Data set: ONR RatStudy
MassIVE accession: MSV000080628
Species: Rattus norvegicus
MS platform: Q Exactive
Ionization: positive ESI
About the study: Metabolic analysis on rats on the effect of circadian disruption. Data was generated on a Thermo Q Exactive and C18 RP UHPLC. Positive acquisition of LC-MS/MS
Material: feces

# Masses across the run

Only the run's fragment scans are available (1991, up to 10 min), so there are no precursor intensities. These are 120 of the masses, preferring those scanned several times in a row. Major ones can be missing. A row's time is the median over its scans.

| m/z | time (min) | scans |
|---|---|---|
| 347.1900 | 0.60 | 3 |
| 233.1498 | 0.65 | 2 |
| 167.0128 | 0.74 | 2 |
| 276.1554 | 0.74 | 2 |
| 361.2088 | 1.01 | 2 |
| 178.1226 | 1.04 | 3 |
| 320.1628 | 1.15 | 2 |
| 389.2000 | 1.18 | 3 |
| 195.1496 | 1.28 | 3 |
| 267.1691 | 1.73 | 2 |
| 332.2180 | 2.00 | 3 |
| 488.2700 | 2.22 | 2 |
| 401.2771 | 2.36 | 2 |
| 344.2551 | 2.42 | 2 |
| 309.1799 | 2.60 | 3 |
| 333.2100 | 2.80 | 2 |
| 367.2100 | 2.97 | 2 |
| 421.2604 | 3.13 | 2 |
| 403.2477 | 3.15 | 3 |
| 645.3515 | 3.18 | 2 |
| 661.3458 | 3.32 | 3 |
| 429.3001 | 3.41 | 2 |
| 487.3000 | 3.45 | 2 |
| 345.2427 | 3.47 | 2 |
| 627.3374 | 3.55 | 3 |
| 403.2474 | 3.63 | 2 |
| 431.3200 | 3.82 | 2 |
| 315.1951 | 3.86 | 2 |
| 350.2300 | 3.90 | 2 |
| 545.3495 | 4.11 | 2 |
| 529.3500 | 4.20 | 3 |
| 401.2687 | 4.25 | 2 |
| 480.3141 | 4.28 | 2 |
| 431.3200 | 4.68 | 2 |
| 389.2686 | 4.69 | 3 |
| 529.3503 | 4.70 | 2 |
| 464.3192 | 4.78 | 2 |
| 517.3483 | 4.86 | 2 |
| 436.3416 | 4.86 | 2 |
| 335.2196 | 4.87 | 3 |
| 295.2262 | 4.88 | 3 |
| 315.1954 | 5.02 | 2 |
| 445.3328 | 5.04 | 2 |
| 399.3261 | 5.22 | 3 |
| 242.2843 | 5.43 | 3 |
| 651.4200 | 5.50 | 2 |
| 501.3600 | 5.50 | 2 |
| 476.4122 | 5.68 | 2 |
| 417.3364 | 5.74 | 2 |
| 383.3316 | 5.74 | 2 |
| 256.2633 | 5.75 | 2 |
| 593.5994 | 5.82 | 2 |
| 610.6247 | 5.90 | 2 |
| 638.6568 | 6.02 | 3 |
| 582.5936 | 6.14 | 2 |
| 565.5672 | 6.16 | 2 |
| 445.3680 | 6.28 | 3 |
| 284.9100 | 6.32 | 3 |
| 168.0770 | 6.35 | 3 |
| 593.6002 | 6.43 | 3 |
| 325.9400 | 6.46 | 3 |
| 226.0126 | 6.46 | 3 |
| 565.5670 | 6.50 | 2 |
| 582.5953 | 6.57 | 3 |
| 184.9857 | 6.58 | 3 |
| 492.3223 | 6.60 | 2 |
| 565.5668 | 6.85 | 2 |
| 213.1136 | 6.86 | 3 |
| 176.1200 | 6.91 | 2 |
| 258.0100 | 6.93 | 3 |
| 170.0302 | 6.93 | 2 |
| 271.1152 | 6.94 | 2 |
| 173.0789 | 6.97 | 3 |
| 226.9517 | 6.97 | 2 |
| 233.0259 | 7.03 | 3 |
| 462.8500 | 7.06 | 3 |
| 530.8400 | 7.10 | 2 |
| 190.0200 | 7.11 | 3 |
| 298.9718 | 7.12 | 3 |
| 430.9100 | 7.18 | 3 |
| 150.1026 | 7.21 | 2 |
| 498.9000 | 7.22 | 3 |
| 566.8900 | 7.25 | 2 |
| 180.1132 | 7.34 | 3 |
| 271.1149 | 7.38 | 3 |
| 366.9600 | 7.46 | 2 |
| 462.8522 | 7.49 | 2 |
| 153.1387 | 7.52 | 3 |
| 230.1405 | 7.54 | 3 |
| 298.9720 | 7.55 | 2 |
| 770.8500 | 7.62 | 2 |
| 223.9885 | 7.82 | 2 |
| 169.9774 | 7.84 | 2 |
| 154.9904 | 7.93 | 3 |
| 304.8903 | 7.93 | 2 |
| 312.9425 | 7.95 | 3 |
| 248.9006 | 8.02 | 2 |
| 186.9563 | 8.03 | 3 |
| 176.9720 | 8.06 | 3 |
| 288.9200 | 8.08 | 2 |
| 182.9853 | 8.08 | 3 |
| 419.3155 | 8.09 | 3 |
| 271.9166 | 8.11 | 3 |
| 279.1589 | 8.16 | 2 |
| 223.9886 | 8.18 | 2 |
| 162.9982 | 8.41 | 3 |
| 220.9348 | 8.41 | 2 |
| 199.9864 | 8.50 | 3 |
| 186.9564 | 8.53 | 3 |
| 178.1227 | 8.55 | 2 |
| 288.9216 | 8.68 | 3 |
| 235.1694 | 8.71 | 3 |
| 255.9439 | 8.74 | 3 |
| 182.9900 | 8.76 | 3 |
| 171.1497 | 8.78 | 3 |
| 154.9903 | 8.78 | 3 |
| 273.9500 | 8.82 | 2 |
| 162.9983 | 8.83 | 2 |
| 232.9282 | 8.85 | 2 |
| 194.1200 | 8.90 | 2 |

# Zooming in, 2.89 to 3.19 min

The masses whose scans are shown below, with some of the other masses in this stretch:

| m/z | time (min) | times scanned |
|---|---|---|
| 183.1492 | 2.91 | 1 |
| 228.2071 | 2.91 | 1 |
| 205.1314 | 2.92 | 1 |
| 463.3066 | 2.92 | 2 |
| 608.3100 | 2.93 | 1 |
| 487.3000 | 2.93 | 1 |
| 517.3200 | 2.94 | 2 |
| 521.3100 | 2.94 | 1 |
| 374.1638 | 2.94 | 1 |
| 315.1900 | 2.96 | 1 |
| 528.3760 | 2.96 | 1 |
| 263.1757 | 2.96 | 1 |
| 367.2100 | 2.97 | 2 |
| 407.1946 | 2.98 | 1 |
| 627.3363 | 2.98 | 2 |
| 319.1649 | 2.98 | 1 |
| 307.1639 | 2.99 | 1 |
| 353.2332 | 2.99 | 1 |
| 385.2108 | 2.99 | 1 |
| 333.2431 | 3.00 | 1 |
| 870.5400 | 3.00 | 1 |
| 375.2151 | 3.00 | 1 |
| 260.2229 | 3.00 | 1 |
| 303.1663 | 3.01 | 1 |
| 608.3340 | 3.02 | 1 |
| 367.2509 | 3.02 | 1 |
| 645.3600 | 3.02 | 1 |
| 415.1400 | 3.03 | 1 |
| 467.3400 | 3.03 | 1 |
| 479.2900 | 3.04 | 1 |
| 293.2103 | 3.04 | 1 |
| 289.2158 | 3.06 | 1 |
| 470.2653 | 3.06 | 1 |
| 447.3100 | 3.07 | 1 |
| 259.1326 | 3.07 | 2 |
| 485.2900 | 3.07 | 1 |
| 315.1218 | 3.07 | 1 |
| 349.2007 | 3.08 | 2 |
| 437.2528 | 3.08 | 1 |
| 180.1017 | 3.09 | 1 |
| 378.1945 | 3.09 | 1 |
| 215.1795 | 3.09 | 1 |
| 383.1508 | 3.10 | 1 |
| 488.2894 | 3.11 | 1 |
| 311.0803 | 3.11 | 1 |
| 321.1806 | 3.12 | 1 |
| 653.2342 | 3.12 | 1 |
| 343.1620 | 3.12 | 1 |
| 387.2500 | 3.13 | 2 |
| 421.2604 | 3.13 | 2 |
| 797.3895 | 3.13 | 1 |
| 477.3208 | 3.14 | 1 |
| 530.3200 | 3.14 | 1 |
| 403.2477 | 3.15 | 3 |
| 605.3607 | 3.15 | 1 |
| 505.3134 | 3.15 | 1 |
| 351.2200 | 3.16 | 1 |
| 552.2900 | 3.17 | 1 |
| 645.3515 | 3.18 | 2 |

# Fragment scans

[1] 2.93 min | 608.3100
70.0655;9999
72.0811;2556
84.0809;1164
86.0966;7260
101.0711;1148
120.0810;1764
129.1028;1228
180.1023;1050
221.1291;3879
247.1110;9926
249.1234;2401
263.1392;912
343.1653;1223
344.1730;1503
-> Fragments with one fitting formula: 129.1028 C6H13N2O+, 120.0810 C8H10N+, 101.0711 C4H9N2O+, 86.0966 C5H12N+, 84.0809 C5H10N+, 72.0811 C4H10N+, 70.0655 C4H8N+. Often a marker: 120.0810 (phenylalanine immonium), 86.0966 (leucine or isoleucine immonium), 70.0655 (proline immonium); isomers are possible. No confident formula. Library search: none.

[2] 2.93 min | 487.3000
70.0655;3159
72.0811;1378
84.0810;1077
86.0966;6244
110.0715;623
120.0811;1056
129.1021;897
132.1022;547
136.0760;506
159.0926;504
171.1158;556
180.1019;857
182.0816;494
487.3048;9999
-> Fragments with one fitting formula: 132.1022 C6H14NO2+, 120.0811 C8H10N+, 86.0966 C5H12N+, 84.0810 C5H10N+, 72.0811 C4H10N+, 70.0655 C4H8N+. Often a marker: 120.0811 (phenylalanine immonium), 86.0966 (leucine or isoleucine immonium), 84.0810 (lysine or pipecolate immonium); isomers are possible. No confident formula. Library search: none.

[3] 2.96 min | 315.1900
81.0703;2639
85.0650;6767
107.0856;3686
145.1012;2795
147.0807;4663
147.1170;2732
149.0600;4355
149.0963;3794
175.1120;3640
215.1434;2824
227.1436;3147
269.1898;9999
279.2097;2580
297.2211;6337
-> Fragments with one fitting formula: 147.1170 C11H15+, 145.1012 C11H13+, 107.0856 C8H11+, 81.0703 C6H9+. No confident formula. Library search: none.

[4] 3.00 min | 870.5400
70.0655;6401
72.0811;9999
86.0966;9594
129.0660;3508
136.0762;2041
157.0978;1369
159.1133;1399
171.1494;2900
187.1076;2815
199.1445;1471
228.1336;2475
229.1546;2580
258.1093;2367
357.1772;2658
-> Fragments with one fitting formula: 136.0762 C8H10NO+, 129.0660 C5H9N2O2+, 86.0966 C5H12N+, 72.0811 C4H10N+, 70.0655 C4H8N+. Often a marker: 136.0762 (tyrosine immonium), 86.0966 (leucine or isoleucine immonium), 70.0655 (proline immonium); isomers are possible. No confident formula. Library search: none.

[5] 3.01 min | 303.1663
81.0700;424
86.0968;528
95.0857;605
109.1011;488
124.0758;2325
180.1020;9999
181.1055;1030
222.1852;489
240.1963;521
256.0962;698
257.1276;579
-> Fragments with one fitting formula: 95.0857 C7H11+, 86.0968 C5H12N+. Formula candidates: C12H23N4O5+, score 0.13. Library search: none.

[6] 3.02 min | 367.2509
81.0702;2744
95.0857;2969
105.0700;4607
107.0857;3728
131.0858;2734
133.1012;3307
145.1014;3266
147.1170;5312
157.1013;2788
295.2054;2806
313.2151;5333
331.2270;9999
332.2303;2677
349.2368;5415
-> Fragments with one fitting formula: 157.1013 C12H13+, 147.1170 C11H15+, 145.1014 C11H13+, 133.1012 C10H13+, 131.0858 C10H11+, 107.0857 C8H11+, 105.0700 C8H9+, 95.0857 C7H11+, 81.0702 C6H9+. No confident formula. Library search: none.

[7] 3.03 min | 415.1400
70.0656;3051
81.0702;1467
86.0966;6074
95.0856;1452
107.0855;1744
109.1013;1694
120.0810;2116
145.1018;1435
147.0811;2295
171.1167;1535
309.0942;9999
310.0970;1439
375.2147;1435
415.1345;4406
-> Fragments with one fitting formula: 171.1167 C13H15+, 145.1018 C11H13+, 120.0810 C8H10N+, 109.1013 C8H13+, 107.0855 C8H11+, 95.0856 C7H11+, 86.0966 C5H12N+, 81.0702 C6H9+, 70.0656 C4H8N+. Often a marker: 120.0810 (phenylalanine immonium), 86.0966 (leucine or isoleucine immonium), 70.0656 (proline immonium); isomers are possible. No confident formula. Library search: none.

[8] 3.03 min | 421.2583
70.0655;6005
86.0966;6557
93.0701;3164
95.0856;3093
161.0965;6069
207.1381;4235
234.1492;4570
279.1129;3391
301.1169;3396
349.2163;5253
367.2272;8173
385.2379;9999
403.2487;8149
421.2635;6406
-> Losses from the precursor: H2O to 403.2487, 2 H2O to 385.2379, 3 H2O to 367.2272. Fragments with one fitting formula: 95.0856 C7H11+, 93.0701 C7H9+, 86.0966 C5H12N+, 70.0655 C4H8N+. Often a marker: 86.0966 (leucine or isoleucine immonium), 70.0655 (proline immonium); isomers are possible. Formula candidates: C25H33N4O2+, score 0.11. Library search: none.

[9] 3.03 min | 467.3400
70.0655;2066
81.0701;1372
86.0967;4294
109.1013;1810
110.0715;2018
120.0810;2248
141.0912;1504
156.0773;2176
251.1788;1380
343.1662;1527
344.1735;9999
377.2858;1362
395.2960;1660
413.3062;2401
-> Fragments with one fitting formula: 120.0810 C8H10N+, 109.1013 C8H13+, 86.0967 C5H12N+, 81.0701 C6H9+, 70.0655 C4H8N+. Often a marker: 120.0810 (phenylalanine immonium), 86.0967 (leucine or isoleucine immonium), 70.0655 (proline immonium); isomers are possible. No confident formula. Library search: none.

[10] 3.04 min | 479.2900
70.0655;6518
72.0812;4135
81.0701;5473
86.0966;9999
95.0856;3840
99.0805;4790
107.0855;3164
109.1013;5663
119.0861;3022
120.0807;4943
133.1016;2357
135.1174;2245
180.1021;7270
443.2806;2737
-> Fragments with one fitting formula: 135.1174 C10H15+, 133.1016 C10H13+, 120.0807 C8H10N+, 119.0861 C9H11+, 109.1013 C8H13+, 107.0855 C8H11+, 95.0856 C7H11+, 86.0966 C5H12N+, 81.0701 C6H9+, 72.0812 C4H10N+, 70.0655 C4H8N+. Often a marker: 120.0807 (phenylalanine immonium), 86.0966 (leucine or isoleucine immonium), 70.0655 (proline immonium); isomers are possible. Formula candidates: C29H39N2O4+, score 0.36. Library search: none.

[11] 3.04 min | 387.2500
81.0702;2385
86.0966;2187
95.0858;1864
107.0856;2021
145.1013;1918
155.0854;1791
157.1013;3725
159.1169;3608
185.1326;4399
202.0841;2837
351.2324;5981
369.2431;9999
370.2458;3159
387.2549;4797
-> Fragments with one fitting formula: 159.1169 C12H15+, 157.1013 C12H13+, 155.0854 C12H11+, 145.1013 C11H13+, 107.0856 C8H11+, 95.0858 C7H11+, 86.0966 C5H12N+, 81.0702 C6H9+. Often a marker: 86.0966 (leucine or isoleucine immonium); isomers are possible. No confident formula. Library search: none.

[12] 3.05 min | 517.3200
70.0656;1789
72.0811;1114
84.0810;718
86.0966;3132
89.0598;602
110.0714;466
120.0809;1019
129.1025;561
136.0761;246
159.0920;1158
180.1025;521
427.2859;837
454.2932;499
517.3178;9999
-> Fragments with one fitting formula: 159.0920 C10H11N2+, 136.0761 C8H10NO+, 120.0809 C8H10N+, 89.0598 C4H9O2+, 86.0966 C5H12N+, 84.0810 C5H10N+, 72.0811 C4H10N+, 70.0656 C4H8N+. Often a marker: 159.0920 (tryptophan immonium), 120.0809 (phenylalanine immonium), 89.0598 (polyethylene glycol unit); isomers are possible. No confident formula. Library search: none.

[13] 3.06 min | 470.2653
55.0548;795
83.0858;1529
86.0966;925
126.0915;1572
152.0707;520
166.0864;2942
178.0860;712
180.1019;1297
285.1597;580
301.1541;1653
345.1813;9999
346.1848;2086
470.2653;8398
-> Tentative composition C26H36N3O5+. May be an in-source fragment.
Peak formulas, by exact mass:
55.0548 C4H7+
83.0858 C6H11+
86.0966 C5H12N+
126.0915 C7H12NO+
152.0707 C8H10NO2+
166.0864 C9H12NO2+
178.0860 C10H12NO2+
180.1019 C10H14NO2+
285.1597 C17H21N2O2+
301.1541 C17H21N2O3+
345.1813 C19H25N2O4+
470.2653 C26H36N3O5+ precursor

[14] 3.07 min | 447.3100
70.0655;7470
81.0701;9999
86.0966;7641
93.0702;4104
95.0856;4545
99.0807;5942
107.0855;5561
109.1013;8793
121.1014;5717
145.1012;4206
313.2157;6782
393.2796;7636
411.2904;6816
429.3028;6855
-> Losses from the precursor: 2 H2O to 411.2904, 3 H2O to 393.2796. Fragments with one fitting formula: 145.1012 C11H13+, 121.1014 C9H13+, 109.1013 C8H13+, 107.0855 C8H11+, 95.0856 C7H11+, 93.0702 C7H9+, 86.0966 C5H12N+, 81.0701 C6H9+, 70.0655 C4H8N+. Often a marker: 86.0966 (leucine or isoleucine immonium), 70.0655 (proline immonium); isomers are possible. No confident formula. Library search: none.

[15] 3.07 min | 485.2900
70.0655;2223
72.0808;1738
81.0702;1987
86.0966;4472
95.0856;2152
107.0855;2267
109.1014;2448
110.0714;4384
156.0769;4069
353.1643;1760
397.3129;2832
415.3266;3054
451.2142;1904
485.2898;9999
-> Fragments with one fitting formula: 109.1014 C8H13+, 107.0855 C8H11+, 95.0856 C7H11+, 86.0966 C5H12N+, 81.0702 C6H9+, 72.0808 C4H10N+, 70.0655 C4H8N+. Often a marker: 86.0966 (leucine or isoleucine immonium), 70.0655 (proline immonium); isomers are possible. No confident formula. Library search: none.

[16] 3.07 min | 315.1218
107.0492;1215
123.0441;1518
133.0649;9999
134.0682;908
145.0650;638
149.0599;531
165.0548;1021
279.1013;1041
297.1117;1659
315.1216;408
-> Likely formula C18H18O5 ([M+H]+, ion C18H19O5+).
Peak formulas, by exact mass:
107.0492 C7H7O+
123.0441 C7H7O2+
133.0649 C9H9O+
145.0650 C10H9O+
149.0599 C9H9O2+
165.0548 C9H9O3+
279.1013 C18H15O3+
297.1117 C18H17O4+
315.1216 C18H19O5+ precursor
Possible structures for C18H18O5 [M+H]+ (probability):
0.26 5-Hydroxyenterolactone, O=C1OCC(Cc2cccc(O)c2)C1Cc1cc(O)cc(O)c1
0.10 4'-Hydroxyenterolactone, O=C1OCC(Cc2ccc(O)c(O)c2)C1Cc1cccc(O)c1
0.08 4-Hydroxyenterolactone, O=C1OCC(Cc2cccc(O)c2)C1Cc1ccc(O)c(O)c1
0.04 6'-Hydroxyenterolactone, O=C1OCC(Cc2cc(O)ccc2O)C1Cc1cccc(O)c1
0.04 6-Hydroxyenterolactone, O=C1OCC(Cc2cccc(O)c2)C1Cc1cc(O)ccc1O
0.48 something else

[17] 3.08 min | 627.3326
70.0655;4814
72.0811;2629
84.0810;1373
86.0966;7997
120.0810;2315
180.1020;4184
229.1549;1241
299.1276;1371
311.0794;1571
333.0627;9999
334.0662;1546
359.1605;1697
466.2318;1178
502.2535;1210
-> Fragments with one fitting formula: 120.0810 C8H10N+, 86.0966 C5H12N+, 84.0810 C5H10N+, 72.0811 C4H10N+, 70.0655 C4H8N+. Often a marker: 120.0810 (phenylalanine immonium), 86.0966 (leucine or isoleucine immonium), 70.0655 (proline immonium); isomers are possible. No confident formula. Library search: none.

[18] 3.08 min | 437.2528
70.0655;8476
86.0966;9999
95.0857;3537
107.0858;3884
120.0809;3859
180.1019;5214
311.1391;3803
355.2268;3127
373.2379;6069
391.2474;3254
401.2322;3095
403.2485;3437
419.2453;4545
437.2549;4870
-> Losses from the precursor: 2 H2O to 401.2322, CH2O2 to 391.2474, CH2O2 + H2O to 373.2379. Fragments with one fitting formula: 120.0809 C8H10N+, 107.0858 C8H11+, 95.0857 C7H11+, 86.0966 C5H12N+, 70.0655 C4H8N+. Often a marker: 120.0809 (phenylalanine immonium), 86.0966 (leucine or isoleucine immonium), 70.0655 (proline immonium); isomers are possible. Formula candidates: C25H33N4O3+, score 0.11. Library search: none.

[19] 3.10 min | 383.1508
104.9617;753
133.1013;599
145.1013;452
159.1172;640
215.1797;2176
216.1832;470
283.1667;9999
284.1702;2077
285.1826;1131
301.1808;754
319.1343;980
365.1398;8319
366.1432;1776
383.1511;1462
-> Tentative composition C17H28NaO6S+.
Peak formulas, by exact mass:
104.9617 H2NaO3S+
133.1013 C10H13+
145.1013 C11H13+
159.1172 C12H15+
215.1797 C16H23+
285.1826 C17H26NaO2+
319.1343 C16H24NaO3S+
365.1398 C17H26NaO5S+
383.1511 C17H28NaO6S+ precursor

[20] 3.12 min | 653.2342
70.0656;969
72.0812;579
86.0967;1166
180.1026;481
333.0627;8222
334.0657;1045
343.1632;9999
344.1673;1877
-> Fragments with one fitting formula: 86.0967 C5H12N+, 72.0812 C4H10N+, 70.0656 C4H8N+. No confident formula. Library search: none.

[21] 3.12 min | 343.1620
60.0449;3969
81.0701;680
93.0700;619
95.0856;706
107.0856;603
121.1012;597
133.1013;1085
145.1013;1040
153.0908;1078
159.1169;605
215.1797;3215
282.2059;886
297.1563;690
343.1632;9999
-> Likely formula C17H24N2O4 ([M+Na]+, ion C17H24N2NaO4+). This ion alone may not settle the call.
Peak formulas, by exact mass:
60.0449 C2H6NO+
81.0701 C6H9+
93.0700 C7H9+
95.0856 C7H11+
107.0856 C8H11+
121.1012 C9H13+
133.1013 C10H13+
145.1013 C11H13+
153.0908 C9H13O2+
159.1169 C12H15+
215.1797 C16H23+
297.1563 C16H22N2NaO2+
343.1632 C17H24N2NaO4+ precursor

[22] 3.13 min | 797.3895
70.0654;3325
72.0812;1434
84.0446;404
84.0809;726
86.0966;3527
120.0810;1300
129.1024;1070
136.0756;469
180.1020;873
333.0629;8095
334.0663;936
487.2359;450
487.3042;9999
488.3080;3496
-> Fragments with one fitting formula: 120.0810 C8H10N+, 86.0966 C5H12N+, 84.0809 C5H10N+, 72.0812 C4H10N+, 70.0654 C4H8N+. Often a marker: 86.0966 (leucine or isoleucine immonium), 70.0654 (proline immonium); isomers are possible. No confident formula. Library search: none.

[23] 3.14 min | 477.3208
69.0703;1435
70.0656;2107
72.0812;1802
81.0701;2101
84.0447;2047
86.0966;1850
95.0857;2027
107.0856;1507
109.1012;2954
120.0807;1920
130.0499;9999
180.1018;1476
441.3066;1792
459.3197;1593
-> Fragments with one fitting formula: 130.0499 C5H8NO3+, 120.0807 C8H10N+, 109.1012 C8H13+, 107.0856 C8H11+, 95.0857 C7H11+, 86.0966 C5H12N+, 84.0447 C4H6NO+, 81.0701 C6H9+, 72.0812 C4H10N+, 70.0656 C4H8N+, 69.0703 C5H9+. Often a marker: 120.0807 (phenylalanine immonium), 86.0966 (leucine or isoleucine immonium), 84.0447 (glutamate or glutamine fragment); isomers are possible. No confident formula. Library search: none.

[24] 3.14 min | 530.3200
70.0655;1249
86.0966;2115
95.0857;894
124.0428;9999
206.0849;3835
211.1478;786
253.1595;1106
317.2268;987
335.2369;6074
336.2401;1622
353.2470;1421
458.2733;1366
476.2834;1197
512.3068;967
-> Fragments with one fitting formula: 95.0857 C7H11+, 86.0966 C5H12N+, 70.0655 C4H8N+. Often a marker: 86.0966 (leucine or isoleucine immonium); isomers are possible. No confident formula. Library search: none.

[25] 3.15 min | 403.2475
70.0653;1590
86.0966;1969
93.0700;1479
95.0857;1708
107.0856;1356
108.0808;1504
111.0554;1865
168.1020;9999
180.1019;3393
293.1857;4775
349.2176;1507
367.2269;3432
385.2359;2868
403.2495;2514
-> Losses from the precursor: H2O to 385.2359, 2 H2O to 367.2269, 3 H2O to 349.2176. Fragments with one fitting formula: 111.0554 C5H7N2O+, 108.0808 C7H10N+, 107.0856 C8H11+, 95.0857 C7H11+, 93.0700 C7H9+, 86.0966 C5H12N+, 70.0653 C4H8N+. Often a marker: 86.0966 (leucine or isoleucine immonium), 70.0653 (proline immonium); isomers are possible. No confident formula. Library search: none.

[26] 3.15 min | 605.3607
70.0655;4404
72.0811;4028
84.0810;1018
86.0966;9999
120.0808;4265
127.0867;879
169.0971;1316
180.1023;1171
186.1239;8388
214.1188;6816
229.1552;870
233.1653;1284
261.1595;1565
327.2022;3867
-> Likely formula C30H48N6O7 ([M+H]+, ion C30H49N6O7+).
Peak formulas, by exact mass:
70.0655 C4H8N+
72.0811 C4H10N+
84.0810 C5H10N+
86.0966 C5H12N+
120.0808 C8H10N+
127.0867 C6H11N2O+
169.0971 C8H13N2O2+
180.1023 C10H14NO2+
186.1239 C8H16N3O2+
214.1188 C9H16N3O3+
229.1552 C11H21N2O3+
233.1653 C14H21N2O+
261.1595 C15H21N2O2+
327.2022 C15H27N4O4+

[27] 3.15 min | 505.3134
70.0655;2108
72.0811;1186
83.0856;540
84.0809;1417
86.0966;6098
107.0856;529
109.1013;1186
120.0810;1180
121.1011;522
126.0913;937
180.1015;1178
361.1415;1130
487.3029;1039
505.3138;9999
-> Losses from the precursor: H2O to 487.3029. Fragments with one fitting formula: 121.1011 C9H13+, 120.0810 C8H10N+, 109.1013 C8H13+, 107.0856 C8H11+, 86.0966 C5H12N+, 84.0809 C5H10N+, 83.0856 C6H11+, 72.0811 C4H10N+, 70.0655 C4H8N+. Often a marker: 120.0810 (phenylalanine immonium), 86.0966 (leucine or isoleucine immonium), 84.0809 (lysine or pipecolate immonium); isomers are possible. Formula candidates: C24H45N2O9+, score 0.36. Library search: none.

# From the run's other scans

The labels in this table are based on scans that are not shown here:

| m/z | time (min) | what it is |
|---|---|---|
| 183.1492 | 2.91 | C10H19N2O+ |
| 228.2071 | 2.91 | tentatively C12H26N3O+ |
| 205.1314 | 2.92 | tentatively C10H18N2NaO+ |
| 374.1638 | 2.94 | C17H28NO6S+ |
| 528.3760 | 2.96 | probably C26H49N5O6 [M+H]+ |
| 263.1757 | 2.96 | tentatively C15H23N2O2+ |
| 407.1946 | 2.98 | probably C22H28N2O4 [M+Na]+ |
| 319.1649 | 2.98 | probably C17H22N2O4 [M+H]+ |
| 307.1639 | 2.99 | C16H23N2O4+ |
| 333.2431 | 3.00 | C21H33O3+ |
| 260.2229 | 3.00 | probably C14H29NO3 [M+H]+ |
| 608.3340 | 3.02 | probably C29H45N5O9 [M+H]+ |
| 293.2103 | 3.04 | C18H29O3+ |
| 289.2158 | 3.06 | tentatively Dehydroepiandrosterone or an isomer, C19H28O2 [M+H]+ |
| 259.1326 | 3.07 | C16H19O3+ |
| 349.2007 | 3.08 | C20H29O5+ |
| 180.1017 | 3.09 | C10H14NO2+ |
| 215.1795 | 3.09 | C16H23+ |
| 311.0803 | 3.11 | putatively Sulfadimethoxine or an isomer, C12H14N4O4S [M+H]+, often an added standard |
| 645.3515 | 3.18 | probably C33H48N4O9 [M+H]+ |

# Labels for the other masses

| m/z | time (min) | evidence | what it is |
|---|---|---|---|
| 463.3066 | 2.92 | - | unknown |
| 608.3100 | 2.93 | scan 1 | unknown |
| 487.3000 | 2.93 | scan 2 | unknown |
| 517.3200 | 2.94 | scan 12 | unknown |
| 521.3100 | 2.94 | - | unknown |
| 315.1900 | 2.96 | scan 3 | unknown |
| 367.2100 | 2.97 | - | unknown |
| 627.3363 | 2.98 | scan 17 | unknown |
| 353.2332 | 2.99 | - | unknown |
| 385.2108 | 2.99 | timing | probably [M+H]+ of the molecule that gives 407.1946 (C22H28N2O4) |
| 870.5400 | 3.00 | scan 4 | unknown |
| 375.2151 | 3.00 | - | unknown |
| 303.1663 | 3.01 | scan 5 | unknown |
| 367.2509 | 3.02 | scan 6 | unknown |
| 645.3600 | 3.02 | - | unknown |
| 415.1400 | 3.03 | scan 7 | unknown |
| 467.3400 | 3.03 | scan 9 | unknown |
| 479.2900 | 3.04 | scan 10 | unknown |
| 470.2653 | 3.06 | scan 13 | tentatively C26H36N3O5+ |
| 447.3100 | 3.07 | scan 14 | unknown |
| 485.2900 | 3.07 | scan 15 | unknown |
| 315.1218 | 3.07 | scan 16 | probably C18H18O5 [M+H]+ |
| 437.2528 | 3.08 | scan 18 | unknown |
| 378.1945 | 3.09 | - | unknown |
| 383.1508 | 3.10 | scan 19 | tentatively C17H28NaO6S+ |
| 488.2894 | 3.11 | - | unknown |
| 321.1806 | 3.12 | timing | probably [M+H]+ of the molecule that gives 343.1620 (C17H24N2O4) |
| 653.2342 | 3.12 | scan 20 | unknown |
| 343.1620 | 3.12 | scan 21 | probably C17H24N2O4 [M+Na]+ |
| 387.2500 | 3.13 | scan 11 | unknown |
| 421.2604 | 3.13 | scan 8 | unknown |
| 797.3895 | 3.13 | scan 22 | unknown |
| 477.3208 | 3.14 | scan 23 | unknown |
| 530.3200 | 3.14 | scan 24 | unknown |
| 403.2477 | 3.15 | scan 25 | unknown |
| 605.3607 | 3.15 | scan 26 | probably C30H48N6O7 [M+H]+ |
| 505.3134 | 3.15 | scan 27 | unknown |
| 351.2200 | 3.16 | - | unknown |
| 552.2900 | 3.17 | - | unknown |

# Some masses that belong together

- At 2.98 min, 2 masses probably come from one molecule, C22H28N2O4: 407.1946 [M+Na]+ and 385.2108 [M+H]+.
- At 3.12 min, 2 masses probably come from one molecule, C17H24N2O4: 343.1620 [M+Na]+ and 321.1806 [M+H]+.